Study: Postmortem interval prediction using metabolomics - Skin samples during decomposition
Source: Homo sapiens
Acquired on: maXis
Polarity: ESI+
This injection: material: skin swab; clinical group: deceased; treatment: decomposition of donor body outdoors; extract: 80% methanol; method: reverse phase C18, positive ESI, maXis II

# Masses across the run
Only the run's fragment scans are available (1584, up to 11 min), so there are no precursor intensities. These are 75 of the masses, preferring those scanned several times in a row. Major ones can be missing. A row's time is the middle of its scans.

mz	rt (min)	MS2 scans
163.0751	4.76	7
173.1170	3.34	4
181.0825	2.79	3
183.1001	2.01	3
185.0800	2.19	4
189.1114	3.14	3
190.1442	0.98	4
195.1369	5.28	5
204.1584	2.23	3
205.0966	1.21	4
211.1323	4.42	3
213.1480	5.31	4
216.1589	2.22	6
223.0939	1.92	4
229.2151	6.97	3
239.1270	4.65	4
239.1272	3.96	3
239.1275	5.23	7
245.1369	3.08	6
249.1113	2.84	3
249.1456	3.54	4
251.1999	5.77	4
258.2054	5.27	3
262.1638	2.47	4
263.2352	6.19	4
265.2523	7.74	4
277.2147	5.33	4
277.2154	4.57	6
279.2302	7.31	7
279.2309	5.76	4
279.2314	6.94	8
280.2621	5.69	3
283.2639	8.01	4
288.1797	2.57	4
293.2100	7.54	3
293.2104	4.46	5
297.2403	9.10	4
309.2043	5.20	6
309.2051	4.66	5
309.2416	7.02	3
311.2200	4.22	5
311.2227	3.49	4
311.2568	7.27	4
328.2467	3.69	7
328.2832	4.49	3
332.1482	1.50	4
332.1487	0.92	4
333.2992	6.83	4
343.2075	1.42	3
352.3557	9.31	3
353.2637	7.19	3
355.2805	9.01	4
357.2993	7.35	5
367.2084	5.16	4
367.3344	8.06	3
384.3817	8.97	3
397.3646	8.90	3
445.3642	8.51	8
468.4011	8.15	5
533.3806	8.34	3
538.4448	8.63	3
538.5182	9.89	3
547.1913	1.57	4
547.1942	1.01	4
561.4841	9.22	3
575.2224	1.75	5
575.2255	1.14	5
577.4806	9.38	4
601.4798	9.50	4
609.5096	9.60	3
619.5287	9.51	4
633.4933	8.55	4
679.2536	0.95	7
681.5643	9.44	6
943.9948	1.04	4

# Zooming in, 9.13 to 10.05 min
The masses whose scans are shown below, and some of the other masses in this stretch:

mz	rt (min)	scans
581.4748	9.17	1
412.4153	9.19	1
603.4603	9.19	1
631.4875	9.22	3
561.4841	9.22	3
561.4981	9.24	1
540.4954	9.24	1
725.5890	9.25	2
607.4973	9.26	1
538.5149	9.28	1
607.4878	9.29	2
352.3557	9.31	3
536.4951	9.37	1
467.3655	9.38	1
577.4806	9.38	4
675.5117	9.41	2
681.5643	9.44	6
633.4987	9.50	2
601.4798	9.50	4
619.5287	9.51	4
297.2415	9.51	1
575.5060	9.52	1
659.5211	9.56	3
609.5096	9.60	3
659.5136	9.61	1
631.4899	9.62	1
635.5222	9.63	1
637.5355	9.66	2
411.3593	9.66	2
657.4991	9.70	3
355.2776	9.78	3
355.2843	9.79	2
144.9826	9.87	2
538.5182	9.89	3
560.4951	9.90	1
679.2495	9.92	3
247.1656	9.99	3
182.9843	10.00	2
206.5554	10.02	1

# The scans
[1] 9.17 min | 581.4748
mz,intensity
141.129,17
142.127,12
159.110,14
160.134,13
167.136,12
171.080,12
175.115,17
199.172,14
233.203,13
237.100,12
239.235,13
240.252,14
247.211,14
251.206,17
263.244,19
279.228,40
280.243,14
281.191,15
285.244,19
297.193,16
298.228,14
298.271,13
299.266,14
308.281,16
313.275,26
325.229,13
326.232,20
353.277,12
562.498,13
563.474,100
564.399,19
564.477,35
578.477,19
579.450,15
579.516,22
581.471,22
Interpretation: Tentative composition C35H65O6+. A better scan would help confirm this. Some main peaks are unassigned, so the spectrum may be mixed.

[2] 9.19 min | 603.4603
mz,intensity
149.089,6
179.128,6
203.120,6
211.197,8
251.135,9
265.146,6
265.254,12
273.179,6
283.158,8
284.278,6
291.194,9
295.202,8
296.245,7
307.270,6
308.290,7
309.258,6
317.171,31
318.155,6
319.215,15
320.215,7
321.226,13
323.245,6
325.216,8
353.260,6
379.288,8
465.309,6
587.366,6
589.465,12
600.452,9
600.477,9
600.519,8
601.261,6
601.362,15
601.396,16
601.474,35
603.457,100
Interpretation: Tentative composition C35H64NaO6+. This ion alone may not settle the call.

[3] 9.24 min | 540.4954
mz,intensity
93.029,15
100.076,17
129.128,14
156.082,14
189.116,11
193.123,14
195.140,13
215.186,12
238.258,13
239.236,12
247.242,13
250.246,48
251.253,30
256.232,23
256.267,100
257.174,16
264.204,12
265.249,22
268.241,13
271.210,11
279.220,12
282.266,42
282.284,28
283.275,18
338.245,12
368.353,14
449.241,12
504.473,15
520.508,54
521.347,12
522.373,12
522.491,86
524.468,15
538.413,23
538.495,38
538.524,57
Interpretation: Tentative composition C33H66NO4+. Some main peaks are unassigned, so the spectrum may be mixed.

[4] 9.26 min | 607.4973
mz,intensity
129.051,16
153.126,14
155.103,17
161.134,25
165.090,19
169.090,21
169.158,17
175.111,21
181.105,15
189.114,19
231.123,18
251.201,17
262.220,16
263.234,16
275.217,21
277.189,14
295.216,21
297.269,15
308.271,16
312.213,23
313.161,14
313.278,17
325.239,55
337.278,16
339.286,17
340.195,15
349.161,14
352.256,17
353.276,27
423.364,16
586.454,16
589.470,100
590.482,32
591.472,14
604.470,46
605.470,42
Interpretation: Tentative composition C37H67O6+. A better scan would help confirm this. Some main peaks are unassigned, so the spectrum may be mixed.

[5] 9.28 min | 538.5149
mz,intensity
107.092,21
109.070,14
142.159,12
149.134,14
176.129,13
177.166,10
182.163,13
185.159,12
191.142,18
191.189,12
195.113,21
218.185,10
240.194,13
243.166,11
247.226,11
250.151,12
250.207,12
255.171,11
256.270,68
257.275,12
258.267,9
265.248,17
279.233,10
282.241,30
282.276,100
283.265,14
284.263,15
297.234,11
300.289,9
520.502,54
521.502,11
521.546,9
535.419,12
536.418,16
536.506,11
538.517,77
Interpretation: Tentative composition C34H68NO3+.

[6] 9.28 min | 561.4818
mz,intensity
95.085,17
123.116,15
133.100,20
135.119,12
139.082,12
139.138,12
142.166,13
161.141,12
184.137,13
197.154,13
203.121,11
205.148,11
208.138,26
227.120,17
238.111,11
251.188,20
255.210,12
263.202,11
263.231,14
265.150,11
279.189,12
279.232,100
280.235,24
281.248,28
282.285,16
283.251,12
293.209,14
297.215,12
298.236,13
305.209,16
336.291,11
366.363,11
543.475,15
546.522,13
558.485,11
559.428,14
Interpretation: Tentative composition C36H65O4+. A better scan would help confirm this. Some main peaks are unassigned, so the spectrum may be mixed.

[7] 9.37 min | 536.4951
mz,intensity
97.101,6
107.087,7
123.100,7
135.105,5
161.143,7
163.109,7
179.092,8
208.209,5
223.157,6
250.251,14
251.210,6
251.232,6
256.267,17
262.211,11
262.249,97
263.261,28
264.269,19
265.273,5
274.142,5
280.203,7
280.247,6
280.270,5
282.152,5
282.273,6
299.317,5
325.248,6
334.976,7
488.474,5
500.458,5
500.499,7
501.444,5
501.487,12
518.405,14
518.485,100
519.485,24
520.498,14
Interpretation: Mass differences fit H2O to 518.485. Low-mass fragments fit 107.087 C8H11+, 97.101 C7H13+. Formula: undetermined. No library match.

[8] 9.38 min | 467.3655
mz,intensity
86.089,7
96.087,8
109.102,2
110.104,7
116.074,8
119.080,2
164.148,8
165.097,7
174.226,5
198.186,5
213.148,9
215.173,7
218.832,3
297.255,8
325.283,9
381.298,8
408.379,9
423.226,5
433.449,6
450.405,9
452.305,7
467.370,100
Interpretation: Low-mass fragments fit 119.080 C4H11N2O2+, 109.102 C8H13+. Formula: undetermined. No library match.

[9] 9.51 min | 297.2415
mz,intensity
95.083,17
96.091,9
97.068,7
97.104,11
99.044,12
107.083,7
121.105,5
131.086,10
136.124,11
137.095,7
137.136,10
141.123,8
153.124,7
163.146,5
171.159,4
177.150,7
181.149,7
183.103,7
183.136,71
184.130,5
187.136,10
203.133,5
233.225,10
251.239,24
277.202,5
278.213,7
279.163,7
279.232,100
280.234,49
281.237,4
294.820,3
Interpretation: The ion is C18H33O3+.
Peak formulas, by exact mass: 99.044: C5H7O2+; 131.086: C10H11+; 137.095: C9H13O+; 177.150: C9H21O3+; 183.103: C10H15O3+; 183.136: C11H19O2+; 233.225: C17H29+ (loss of CH2O2 + H2O); 251.239: C17H31O+ (loss of CH2O2); 279.232: C18H31O2+ (loss of H2O)

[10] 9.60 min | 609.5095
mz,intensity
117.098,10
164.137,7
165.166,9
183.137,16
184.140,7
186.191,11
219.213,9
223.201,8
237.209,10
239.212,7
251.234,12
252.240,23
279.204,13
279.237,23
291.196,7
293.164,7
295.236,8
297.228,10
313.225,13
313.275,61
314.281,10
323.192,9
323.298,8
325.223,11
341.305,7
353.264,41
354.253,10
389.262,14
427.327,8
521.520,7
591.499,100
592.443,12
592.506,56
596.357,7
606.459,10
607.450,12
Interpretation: Tentative composition C37H69O6+.
Peak formulas, by exact mass: 183.137: C11H19O2+; 219.213: C16H27+; 291.196: C18H27O3+; 313.275: C19H37O3+; 323.298: C21H39O2+; 341.305: C21H41O3+; 591.499: C37H67O5+ (loss of H2O)

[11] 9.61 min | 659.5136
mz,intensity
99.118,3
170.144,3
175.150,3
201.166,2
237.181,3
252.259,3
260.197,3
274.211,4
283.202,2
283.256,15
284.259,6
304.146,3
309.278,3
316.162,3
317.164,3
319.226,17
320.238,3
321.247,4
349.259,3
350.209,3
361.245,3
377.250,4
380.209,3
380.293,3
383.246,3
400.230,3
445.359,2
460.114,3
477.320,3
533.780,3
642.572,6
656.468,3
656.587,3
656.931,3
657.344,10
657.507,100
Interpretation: Tentative composition C39H72NaO6+. A better scan would help confirm this.

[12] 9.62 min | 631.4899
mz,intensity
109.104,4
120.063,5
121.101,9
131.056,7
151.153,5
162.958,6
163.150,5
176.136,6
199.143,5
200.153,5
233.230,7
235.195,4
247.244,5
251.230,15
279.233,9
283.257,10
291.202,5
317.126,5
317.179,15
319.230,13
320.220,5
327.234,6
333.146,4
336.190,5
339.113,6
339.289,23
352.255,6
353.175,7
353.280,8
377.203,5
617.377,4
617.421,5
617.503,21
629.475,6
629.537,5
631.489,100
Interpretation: Tentative composition C37H68NaO6+. This ion alone may not settle the call.

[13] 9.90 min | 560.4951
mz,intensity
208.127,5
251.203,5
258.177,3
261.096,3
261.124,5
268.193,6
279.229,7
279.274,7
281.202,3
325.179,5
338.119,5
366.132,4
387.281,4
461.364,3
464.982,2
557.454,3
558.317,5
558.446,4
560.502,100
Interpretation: Tentative composition C34H67NNaO3+. This ion alone may not settle the call.

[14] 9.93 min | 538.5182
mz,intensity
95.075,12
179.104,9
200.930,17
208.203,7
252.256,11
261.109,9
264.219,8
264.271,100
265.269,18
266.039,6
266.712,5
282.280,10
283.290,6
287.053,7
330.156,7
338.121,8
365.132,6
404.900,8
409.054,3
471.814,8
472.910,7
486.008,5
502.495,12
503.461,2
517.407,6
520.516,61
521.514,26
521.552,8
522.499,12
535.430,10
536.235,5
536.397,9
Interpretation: ceramide; Cer 18:1;O2/16:0; C34H67NO3; [M+H]+. Double-bond positions are not determined.
Peak formulas, by exact mass: 264.271: C18H34N+; 282.280: C18H36NO+; 502.495: C34H64NO+ (loss of 2 H2O)

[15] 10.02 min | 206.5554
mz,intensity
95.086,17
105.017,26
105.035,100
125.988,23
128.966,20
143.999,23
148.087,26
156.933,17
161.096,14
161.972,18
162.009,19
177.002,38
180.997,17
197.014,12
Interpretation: Formula: undetermined. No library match.

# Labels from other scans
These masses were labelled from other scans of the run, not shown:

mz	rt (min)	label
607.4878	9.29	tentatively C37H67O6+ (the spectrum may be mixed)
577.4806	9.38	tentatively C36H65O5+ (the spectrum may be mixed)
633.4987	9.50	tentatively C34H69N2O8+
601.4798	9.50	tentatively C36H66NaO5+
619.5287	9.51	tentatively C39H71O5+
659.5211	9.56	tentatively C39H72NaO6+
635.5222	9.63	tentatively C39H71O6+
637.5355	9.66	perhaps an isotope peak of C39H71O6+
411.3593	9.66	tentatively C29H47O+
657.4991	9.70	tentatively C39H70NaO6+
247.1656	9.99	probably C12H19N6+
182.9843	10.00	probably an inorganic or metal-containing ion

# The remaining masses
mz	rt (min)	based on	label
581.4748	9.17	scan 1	tentatively C35H65O6+ (the spectrum may be mixed)
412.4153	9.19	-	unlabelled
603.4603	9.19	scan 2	tentatively C35H64NaO6+
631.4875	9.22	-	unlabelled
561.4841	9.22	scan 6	tentatively C36H65O4+ (the spectrum may be mixed)
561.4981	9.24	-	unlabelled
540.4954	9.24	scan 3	tentatively C33H66NO4+ (the spectrum may be mixed)
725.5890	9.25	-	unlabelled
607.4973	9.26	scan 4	tentatively C37H67O6+ (the spectrum may be mixed)
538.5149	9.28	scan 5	tentatively C34H68NO3+
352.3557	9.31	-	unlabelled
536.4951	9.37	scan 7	unlabelled
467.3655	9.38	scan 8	unlabelled
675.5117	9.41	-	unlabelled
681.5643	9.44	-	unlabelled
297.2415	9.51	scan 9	C18H33O3+
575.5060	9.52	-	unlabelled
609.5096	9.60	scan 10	tentatively C37H69O6+
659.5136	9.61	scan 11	tentatively C39H72NaO6+
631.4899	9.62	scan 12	tentatively C37H68NaO6+
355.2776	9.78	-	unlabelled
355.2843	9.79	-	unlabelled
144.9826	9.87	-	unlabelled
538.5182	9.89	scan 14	Cer 18:1;O2/16:0, C34H67NO3 [M+H]+
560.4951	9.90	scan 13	tentatively C34H67NNaO3+
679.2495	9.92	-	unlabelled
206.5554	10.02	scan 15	unlabelled